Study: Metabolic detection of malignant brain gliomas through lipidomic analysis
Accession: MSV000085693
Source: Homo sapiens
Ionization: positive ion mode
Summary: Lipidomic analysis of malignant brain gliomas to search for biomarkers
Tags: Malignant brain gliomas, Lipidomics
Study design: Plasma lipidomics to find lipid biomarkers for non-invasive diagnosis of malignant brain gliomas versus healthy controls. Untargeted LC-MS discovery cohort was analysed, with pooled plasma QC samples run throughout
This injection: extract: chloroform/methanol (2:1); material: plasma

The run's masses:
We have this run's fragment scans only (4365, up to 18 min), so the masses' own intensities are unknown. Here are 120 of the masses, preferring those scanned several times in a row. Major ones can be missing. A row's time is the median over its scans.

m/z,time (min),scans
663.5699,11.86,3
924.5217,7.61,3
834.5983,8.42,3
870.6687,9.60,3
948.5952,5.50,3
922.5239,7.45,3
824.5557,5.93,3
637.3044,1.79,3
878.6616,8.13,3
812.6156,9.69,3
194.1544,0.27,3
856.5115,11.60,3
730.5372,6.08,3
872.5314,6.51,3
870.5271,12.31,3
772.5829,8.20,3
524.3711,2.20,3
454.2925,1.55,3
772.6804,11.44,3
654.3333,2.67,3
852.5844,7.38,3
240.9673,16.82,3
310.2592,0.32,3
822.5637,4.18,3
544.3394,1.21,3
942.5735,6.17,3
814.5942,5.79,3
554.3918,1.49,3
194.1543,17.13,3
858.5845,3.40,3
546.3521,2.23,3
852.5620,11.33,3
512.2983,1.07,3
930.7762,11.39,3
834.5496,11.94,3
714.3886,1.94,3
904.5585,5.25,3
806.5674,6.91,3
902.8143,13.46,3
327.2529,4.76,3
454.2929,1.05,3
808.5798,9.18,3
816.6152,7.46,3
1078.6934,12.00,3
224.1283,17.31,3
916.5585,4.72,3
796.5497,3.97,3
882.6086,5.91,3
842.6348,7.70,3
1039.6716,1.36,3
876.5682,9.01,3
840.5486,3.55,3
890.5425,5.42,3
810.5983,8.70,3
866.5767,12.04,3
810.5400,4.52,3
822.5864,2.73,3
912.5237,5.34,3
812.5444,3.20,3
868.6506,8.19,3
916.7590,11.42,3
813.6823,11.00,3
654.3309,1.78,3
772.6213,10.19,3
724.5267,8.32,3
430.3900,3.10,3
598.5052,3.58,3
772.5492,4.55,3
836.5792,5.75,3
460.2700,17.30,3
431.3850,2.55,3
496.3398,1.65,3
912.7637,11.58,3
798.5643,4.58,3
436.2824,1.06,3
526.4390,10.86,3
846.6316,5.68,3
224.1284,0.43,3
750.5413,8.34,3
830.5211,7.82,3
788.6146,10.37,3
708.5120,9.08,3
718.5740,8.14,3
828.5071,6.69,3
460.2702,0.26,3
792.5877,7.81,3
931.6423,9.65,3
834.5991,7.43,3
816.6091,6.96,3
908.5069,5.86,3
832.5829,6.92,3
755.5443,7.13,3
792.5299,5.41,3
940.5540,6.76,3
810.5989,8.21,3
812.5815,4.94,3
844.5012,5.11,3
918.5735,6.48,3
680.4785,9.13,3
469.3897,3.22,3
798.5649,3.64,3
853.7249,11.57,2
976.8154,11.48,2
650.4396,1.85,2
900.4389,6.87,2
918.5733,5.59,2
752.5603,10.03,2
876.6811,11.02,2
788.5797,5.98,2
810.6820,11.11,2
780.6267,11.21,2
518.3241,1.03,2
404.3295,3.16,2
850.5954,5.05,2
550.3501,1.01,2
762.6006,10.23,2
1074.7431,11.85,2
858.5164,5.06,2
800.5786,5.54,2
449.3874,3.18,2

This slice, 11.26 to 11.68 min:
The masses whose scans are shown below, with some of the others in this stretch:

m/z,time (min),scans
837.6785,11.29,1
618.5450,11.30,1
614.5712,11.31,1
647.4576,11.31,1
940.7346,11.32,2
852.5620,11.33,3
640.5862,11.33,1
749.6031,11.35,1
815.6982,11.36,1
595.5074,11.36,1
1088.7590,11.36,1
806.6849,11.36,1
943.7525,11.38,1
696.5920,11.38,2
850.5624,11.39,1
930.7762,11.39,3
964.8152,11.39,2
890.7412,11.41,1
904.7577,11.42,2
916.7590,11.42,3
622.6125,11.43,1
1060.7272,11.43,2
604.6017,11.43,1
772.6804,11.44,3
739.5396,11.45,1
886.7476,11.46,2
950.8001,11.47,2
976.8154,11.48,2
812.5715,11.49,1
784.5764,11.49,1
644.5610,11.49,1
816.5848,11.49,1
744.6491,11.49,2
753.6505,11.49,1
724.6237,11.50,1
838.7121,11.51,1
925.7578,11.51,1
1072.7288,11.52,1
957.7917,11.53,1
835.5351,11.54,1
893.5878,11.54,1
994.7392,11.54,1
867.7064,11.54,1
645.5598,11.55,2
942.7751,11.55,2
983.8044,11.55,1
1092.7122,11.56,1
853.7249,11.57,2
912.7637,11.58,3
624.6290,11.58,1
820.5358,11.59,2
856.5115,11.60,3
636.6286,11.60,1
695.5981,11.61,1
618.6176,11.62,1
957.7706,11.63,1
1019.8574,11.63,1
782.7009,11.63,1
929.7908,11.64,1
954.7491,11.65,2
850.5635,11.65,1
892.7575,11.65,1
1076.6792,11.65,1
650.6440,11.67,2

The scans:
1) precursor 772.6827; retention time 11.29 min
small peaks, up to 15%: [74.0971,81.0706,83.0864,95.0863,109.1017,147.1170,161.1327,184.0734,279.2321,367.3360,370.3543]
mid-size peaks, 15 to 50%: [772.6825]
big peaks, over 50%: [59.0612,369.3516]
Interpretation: By mass alone: 147.1170 C11H15+, 109.1017 C8H13+, 95.0863 C7H11+, 83.0864 C6H11+, 81.0706 C6H9+, 59.0612 C2H7N2+.

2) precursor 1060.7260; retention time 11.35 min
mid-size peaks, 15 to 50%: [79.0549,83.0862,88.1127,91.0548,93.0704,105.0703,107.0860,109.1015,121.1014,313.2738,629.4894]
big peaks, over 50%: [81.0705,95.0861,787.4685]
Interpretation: By mass alone: 121.1014 C9H13+, 109.1015 C8H13+, 107.0860 C8H11+, 105.0703 C8H9+, 95.0861 C7H11+, 93.0704 C7H9+, 91.0548 C7H7+, 88.1127 C5H14N+, 83.0862 C6H11+, 81.0705 C6H9+, 79.0549 C6H7+. Possible markers: 91.0548 (benzyl or tropylium).

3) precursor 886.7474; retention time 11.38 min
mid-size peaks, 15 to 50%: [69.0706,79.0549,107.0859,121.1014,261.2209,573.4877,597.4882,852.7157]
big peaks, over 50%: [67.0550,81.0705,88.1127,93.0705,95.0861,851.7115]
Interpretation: Composition C55H100NO7+; not identified further. Estimated probability 0.92.
Peak formulas, by exact mass:
  67.0550: C5H7+
  69.0706: C5H9+
  79.0549: C6H7+
  81.0705: C6H9+
  93.0705: C7H9+
  95.0861: C7H11+
  107.0859: C8H11+
  121.1014: C9H13+
  261.2209: C18H29O+
  573.4877: C37H65O4+
  597.4882: C39H65O4+
  851.7115: C55H95O6+ loss of H2O + NH3

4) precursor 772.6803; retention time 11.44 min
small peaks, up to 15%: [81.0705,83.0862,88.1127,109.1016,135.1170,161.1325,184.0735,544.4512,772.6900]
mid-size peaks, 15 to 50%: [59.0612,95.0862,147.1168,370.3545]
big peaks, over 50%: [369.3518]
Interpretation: By mass alone: 135.1170 C10H15+, 109.1016 C8H13+, 95.0862 C7H11+, 88.1127 C5H14N+, 83.0862 C6H11+, 81.0705 C6H9+, 59.0612 C2H7N2+.

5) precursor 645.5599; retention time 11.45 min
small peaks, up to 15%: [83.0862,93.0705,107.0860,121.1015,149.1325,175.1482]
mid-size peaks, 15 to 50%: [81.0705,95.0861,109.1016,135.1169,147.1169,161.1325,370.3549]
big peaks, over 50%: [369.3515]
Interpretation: Probably CE 18:4, C45H72O2, as [M+H]+. Estimated probability 0.85.
Peak formulas, by exact mass:
  81.0705: C6H9+
  83.0862: C6H11+
  93.0705: C7H9+
  95.0861: C7H11+
  107.0860: C8H11+
  109.1016: C8H13+
  121.1015: C9H13+
  135.1169: C10H15+
  147.1169: C11H15+
  149.1325: C11H17+
  161.1325: C12H17+
  175.1482: C13H19+
  369.3515: C27H45+

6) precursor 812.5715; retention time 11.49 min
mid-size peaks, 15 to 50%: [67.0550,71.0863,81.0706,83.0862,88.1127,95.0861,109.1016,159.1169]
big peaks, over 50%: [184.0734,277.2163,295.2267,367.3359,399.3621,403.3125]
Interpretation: By mass alone: 109.1016 C8H13+, 95.0861 C7H11+, 88.1127 C5H14N+, 83.0862 C6H11+, 81.0706 C6H9+, 71.0863 C5H11+, 67.0550 C5H7+.

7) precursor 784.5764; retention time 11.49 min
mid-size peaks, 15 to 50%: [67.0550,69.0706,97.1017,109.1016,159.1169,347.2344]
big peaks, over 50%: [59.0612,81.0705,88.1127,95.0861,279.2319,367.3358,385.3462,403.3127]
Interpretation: By mass alone: 109.1016 C8H13+, 97.1017 C7H13+, 95.0861 C7H11+, 88.1127 C5H14N+, 81.0705 C6H9+, 69.0706 C5H9+, 67.0550 C5H7+, 59.0612 C2H7N2+.

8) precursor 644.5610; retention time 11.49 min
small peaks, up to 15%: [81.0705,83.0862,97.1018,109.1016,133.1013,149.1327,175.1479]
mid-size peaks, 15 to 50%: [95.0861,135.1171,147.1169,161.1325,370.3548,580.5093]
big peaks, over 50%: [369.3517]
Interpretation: Ion formula probably C41H74NO4+. Estimated probability 0.86.
Peak formulas, by exact mass:
  81.0705: C6H9+
  83.0862: C6H11+
  95.0861: C7H11+
  97.1018: C7H13+
  109.1016: C8H13+
  133.1013: C10H13+
  135.1171: C10H15+
  147.1169: C11H15+
  149.1327: C11H17+
  161.1325: C12H17+
  175.1479: C13H19+
  369.3517: C27H45+
  580.5093: C39H66NO2+

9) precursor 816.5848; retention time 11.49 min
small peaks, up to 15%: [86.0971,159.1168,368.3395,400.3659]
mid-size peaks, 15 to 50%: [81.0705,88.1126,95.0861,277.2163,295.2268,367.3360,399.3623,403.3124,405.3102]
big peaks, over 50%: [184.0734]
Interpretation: ether phosphatidylcholine; PC O-40:8; C48H82NO7P; [M+H]+.
Peak formulas, by exact mass:
  81.0705: C6H9+
  86.0971: C5H12N+
  88.1126: C5H14N+
  95.0861: C7H11+
  159.1168: C12H15+
  277.2163: C18H29O2+
  295.2268: C18H31O3+
  367.3360: C27H43+
  399.3623: C28H47O+

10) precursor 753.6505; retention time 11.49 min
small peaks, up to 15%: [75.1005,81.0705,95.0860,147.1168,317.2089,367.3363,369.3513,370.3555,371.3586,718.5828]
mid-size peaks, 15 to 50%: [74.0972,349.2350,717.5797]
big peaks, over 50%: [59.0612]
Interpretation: Ion formula probably C48H85N2O4+. This ion alone may not settle the call. Estimated probability 0.82.
Peak formulas, by exact mass:
  59.0612: C2H7N2+
  74.0972: C4H12N+
  81.0705: C6H9+
  95.0860: C7H11+
  367.3363: C27H43+

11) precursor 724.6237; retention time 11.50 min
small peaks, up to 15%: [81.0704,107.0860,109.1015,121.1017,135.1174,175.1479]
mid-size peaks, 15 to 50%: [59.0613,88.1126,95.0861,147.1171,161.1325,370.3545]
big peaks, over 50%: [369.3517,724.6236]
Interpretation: Ion formula probably C47H82NO4+. Estimated probability 0.87.
Peak formulas, by exact mass:
  81.0704: C6H9+
  95.0861: C7H11+
  107.0860: C8H11+
  109.1015: C8H13+
  121.1017: C9H13+
  135.1174: C10H15+
  147.1171: C11H15+
  161.1325: C12H17+
  175.1479: C13H19+
  369.3517: C27H45+
  724.6236: precursor

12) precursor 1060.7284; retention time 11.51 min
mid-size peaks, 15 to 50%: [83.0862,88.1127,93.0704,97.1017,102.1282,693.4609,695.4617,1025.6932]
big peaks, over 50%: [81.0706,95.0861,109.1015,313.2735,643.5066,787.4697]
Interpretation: Mass differences fit H2O + NH3 to 1025.6932. By mass alone: 109.1015 C8H13+, 102.1282 C6H16N+, 97.1017 C7H13+, 95.0861 C7H11+, 93.0704 C7H9+, 88.1127 C5H14N+, 83.0862 C6H11+, 81.0706 C6H9+.

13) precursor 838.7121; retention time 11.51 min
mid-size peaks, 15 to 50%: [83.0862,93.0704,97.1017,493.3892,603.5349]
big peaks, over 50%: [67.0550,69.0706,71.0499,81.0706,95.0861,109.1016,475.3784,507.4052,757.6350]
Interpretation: Composition C50H96NO8+; not identified further. Estimated probability 0.92.
Peak formulas, by exact mass:
  67.0550: C5H7+
  69.0706: C5H9+
  71.0499: C4H7O+
  81.0706: C6H9+
  83.0862: C6H11+
  93.0704: C7H9+
  95.0861: C7H11+
  97.1017: C7H13+
  109.1016: C8H13+
  493.3892: C30H53O5+
  507.4052: C31H55O5+
  603.5349: C39H71O4+
  757.6350: C48H85O6+

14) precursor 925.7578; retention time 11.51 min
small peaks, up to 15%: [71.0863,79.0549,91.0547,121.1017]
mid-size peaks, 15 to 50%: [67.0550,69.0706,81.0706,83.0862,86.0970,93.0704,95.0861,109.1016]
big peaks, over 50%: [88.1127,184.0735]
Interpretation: By mass alone: 121.1017 C9H13+, 109.1016 C8H13+, 95.0861 C7H11+, 93.0704 C7H9+, 91.0547 C7H7+, 88.1127 C5H14N+, 86.0970 C5H12N+, 83.0862 C6H11+, 81.0706 C6H9+, 79.0549 C6H7+, 71.0863 C5H11+, 69.0706 C5H9+, 67.0550 C5H7+.

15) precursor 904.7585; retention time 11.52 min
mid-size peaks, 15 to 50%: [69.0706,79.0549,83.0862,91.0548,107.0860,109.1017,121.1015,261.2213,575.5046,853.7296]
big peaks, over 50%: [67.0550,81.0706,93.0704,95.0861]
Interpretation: Ion formula probably C55H102NO8+. A better scan would help confirm this. Estimated probability 0.83.
Peak formulas, by exact mass:
  67.0550: C5H7+
  69.0706: C5H9+
  79.0549: C6H7+
  81.0706: C6H9+
  83.0862: C6H11+
  91.0548: C7H7+
  93.0704: C7H9+
  95.0861: C7H11+
  107.0860: C8H11+
  109.1017: C8H13+
  121.1015: C9H13+
  261.2213: C18H29O+
  575.5046: C37H67O4+

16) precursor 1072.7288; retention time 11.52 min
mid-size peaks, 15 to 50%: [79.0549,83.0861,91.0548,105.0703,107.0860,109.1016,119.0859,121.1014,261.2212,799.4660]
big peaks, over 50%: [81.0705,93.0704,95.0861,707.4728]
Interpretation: By mass alone: 121.1014 C9H13+, 119.0859 C9H11+, 109.1016 C8H13+, 107.0860 C8H11+, 105.0703 C8H9+, 95.0861 C7H11+, 93.0704 C7H9+, 91.0548 C7H7+, 83.0861 C6H11+, 81.0705 C6H9+, 79.0549 C6H7+. Possible markers: 91.0548 (benzyl or tropylium).

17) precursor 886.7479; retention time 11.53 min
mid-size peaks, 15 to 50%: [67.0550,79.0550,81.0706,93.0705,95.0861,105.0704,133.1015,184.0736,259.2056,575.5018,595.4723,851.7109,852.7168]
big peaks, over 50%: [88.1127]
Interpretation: Mass differences fit H2O + NH3 to 851.7109. By mass alone: 133.1015 C10H13+, 105.0704 C8H9+, 95.0861 C7H11+, 93.0705 C7H9+, 88.1127 C5H14N+, 81.0706 C6H9+, 79.0550 C6H7+, 67.0550 C5H7+.

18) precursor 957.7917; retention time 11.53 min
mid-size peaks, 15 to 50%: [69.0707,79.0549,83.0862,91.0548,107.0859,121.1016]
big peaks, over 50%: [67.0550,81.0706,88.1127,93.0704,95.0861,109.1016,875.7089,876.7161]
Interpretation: By mass alone: 121.1016 C9H13+, 109.1016 C8H13+, 107.0859 C8H11+, 95.0861 C7H11+, 93.0704 C7H9+, 91.0548 C7H7+, 88.1127 C5H14N+, 83.0862 C6H11+, 81.0706 C6H9+, 79.0549 C6H7+, 69.0707 C5H9+, 67.0550 C5H7+. Possible markers: 91.0548 (benzyl or tropylium).

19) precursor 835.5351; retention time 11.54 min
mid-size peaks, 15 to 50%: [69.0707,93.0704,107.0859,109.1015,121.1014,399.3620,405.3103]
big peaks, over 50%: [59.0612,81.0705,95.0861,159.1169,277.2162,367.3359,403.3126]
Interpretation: By mass alone: 121.1014 C9H13+, 109.1015 C8H13+, 107.0859 C8H11+, 95.0861 C7H11+, 93.0704 C7H9+, 81.0705 C6H9+, 69.0707 C5H9+, 59.0612 C2H7N2+.

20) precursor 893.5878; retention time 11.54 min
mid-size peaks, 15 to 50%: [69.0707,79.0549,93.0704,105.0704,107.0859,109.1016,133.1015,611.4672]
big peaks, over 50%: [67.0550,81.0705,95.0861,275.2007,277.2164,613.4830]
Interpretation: By mass alone: 133.1015 C10H13+, 109.1016 C8H13+, 107.0859 C8H11+, 105.0704 C8H9+, 95.0861 C7H11+, 93.0704 C7H9+, 81.0705 C6H9+, 79.0549 C6H7+, 69.0707 C5H9+, 67.0550 C5H7+.

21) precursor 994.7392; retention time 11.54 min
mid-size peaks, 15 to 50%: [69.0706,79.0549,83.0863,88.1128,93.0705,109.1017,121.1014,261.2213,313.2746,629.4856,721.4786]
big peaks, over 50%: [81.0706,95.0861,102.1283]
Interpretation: By mass alone: 121.1014 C9H13+, 109.1017 C8H13+, 102.1283 C6H16N+, 95.0861 C7H11+, 93.0705 C7H9+, 88.1128 C5H14N+, 83.0863 C6H11+, 81.0706 C6H9+, 79.0549 C6H7+, 69.0706 C5H9+.

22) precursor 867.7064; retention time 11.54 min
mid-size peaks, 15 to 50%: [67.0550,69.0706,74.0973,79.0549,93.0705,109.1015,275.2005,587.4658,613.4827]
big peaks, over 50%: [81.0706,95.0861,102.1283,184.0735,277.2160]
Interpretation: By mass alone: 109.1015 C8H13+, 102.1283 C6H16N+, 95.0861 C7H11+, 93.0705 C7H9+, 81.0706 C6H9+, 79.0549 C6H7+, 74.0973 C4H12N+, 69.0706 C5H9+, 67.0550 C5H7+.

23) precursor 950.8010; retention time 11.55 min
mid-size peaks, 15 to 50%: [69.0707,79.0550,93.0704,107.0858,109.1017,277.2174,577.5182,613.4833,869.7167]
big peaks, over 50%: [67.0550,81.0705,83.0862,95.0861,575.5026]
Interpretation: Ion formula probably C57H108NO9+. This ion alone may not settle the call. Estimated probability 0.51.
Peak formulas, by exact mass:
  67.0550: C5H7+
  69.0707: C5H9+
  79.0550: C6H7+
  81.0705: C6H9+
  83.0862: C6H11+
  93.0704: C7H9+
  95.0861: C7H11+
  107.0858: C8H11+
  109.1017: C8H13+
  277.2174: C18H29O2+
  575.5026: C37H67O4+
  577.5182: C37H69O4+

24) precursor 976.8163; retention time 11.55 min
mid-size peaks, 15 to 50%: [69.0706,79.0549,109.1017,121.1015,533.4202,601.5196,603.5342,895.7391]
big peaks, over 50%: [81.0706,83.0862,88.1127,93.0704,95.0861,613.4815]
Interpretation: By mass alone: 121.1015 C9H13+, 109.1017 C8H13+, 95.0861 C7H11+, 93.0704 C7H9+, 88.1127 C5H14N+, 83.0862 C6H11+, 81.0706 C6H9+, 79.0549 C6H7+, 69.0706 C5H9+.

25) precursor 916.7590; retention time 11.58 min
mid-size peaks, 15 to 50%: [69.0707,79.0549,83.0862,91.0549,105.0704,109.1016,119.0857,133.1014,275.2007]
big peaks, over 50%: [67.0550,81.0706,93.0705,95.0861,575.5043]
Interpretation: Ion formula probably C56H102NO8+.
Peak formulas, by exact mass:
  67.0550: C5H7+
  69.0707: C5H9+
  79.0549: C6H7+
  81.0706: C6H9+
  83.0862: C6H11+
  91.0549: C7H7+
  93.0705: C7H9+
  95.0861: C7H11+
  105.0704: C8H9+
  109.1016: C8H13+
  119.0857: C9H11+
  133.1014: C10H13+
  275.2007: C18H27O2+
  575.5043: C37H67O4+

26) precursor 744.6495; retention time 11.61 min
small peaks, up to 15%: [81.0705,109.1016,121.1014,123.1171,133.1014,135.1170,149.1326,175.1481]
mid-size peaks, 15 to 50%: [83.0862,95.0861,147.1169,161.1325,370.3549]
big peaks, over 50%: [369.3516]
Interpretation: Ion C47H86NO5+, likely [M+NH4]+ of C47H82O5; structure open. Estimated probability 0.78.
Peak formulas, by exact mass:
  81.0705: C6H9+
  83.0862: C6H11+
  95.0861: C7H11+
  109.1016: C8H13+
  121.1014: C9H13+
  123.1171: C9H15+
  133.1014: C10H13+
  135.1170: C10H15+
  147.1169: C11H15+
  149.1326: C11H17+
  161.1325: C12H17+
  175.1481: C13H19+
  369.3516: C27H45+

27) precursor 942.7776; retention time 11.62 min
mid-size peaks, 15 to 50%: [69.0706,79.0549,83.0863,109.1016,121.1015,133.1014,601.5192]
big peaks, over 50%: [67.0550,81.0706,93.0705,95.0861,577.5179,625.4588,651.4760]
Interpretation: Ion formula probably C56H105NNaO8+. This ion alone may not settle the call. Estimated probability 0.67.
Peak formulas, by exact mass:
  67.0550: C5H7+
  69.0706: C5H9+
  79.0549: C6H7+
  81.0706: C6H9+
  83.0863: C6H11+
  93.0705: C7H9+
  95.0861: C7H11+
  109.1016: C8H13+
  121.1015: C9H13+
  133.1014: C10H13+

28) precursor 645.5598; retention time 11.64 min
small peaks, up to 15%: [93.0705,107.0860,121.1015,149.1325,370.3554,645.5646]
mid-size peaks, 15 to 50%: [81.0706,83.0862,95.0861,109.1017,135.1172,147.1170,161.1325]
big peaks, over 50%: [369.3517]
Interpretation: Ion formula probably C40H78KO3+. This ion alone may not settle the call. Estimated probability 0.85.
Peak formulas, by exact mass:
  81.0706: C6H9+
  83.0862: C6H11+
  93.0705: C7H9+
  95.0861: C7H11+
  107.0860: C8H11+
  109.1017: C8H13+
  121.1015: C9H13+
  135.1172: C10H15+
  147.1170: C11H15+
  149.1325: C11H17+
  161.1325: C12H17+
  645.5646: precursor

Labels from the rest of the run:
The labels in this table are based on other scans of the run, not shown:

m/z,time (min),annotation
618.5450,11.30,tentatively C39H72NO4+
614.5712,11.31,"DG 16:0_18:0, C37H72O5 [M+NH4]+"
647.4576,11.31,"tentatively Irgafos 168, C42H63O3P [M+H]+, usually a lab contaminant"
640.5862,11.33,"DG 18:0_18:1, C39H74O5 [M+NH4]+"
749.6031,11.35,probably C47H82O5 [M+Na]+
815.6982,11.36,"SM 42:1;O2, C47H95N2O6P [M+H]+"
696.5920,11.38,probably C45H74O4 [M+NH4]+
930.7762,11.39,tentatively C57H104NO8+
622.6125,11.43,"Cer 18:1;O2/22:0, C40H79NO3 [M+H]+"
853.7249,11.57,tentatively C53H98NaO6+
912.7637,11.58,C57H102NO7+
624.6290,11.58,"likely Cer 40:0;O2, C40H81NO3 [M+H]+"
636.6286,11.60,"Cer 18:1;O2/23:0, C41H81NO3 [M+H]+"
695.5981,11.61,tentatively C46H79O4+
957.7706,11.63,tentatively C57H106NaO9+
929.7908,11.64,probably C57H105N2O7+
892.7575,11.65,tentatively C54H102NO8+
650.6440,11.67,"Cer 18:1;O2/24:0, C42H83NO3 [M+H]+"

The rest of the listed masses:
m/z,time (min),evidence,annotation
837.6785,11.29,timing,probably [M+Na]+ of the molecule that gives 815.6982 (SM 42:1;O2)
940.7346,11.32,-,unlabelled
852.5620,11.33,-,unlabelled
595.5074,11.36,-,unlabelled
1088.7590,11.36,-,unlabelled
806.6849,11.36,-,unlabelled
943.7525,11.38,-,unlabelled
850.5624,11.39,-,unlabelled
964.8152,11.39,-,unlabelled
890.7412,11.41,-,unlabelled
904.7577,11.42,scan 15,tentatively C55H102NO8+
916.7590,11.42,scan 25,tentatively C56H102NO8+
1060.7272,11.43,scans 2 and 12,unlabelled
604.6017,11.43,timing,probably [M+H-H2O]+ of the molecule that gives 622.6125 (Cer 18:1;O2/22:0)
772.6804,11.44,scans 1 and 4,unlabelled
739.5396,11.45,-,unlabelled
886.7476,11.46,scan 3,C55H100NO7+
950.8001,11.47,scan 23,tentatively C57H108NO9+
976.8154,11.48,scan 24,unlabelled
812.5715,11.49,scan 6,unlabelled
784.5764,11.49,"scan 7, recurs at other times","unlabelled (perhaps background, or a peak's tail)"
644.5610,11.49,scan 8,tentatively C41H74NO4+
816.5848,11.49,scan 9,"PC O-40:8, C48H82NO7P [M+H]+"
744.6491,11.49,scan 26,probably C47H82O5 [M+NH4]+
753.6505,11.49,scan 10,tentatively C48H85N2O4+
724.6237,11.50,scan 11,tentatively C47H82NO4+
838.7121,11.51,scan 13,C50H96NO8+
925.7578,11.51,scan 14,unlabelled
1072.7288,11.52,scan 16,unlabelled
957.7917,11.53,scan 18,unlabelled
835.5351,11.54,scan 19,unlabelled
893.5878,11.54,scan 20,unlabelled
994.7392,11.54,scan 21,unlabelled
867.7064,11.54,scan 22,unlabelled
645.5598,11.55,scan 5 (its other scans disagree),"likely CE 18:4, C45H72O2 [M+H]+"
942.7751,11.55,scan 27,tentatively C56H105NNaO8+
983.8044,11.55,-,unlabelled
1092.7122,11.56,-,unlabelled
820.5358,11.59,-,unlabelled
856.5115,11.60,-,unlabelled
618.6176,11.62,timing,probably [M+H-H2O]+ of the molecule that gives 636.6286 (Cer 18:1;O2/23:0)
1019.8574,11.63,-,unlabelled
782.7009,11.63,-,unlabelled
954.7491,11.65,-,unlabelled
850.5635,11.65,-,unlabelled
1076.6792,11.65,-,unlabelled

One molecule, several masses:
- At 11.36 min, 2 masses probably come from one molecule, SM 42:1;O2 (C47H95N2O6P): 815.6982 [M+H]+ and 837.6785 [M+Na]+.
- At 11.43 min, 2 masses probably come from one molecule, Cer 18:1;O2/22:0 (C40H79NO3): 622.6125 [M+H]+ and 604.6017 [M+H-H2O]+.
- At 11.60 min, 2 masses probably come from one molecule, Cer 18:1;O2/23:0 (C41H81NO3): 636.6286 [M+H]+ and 618.6176 [M+H-H2O]+.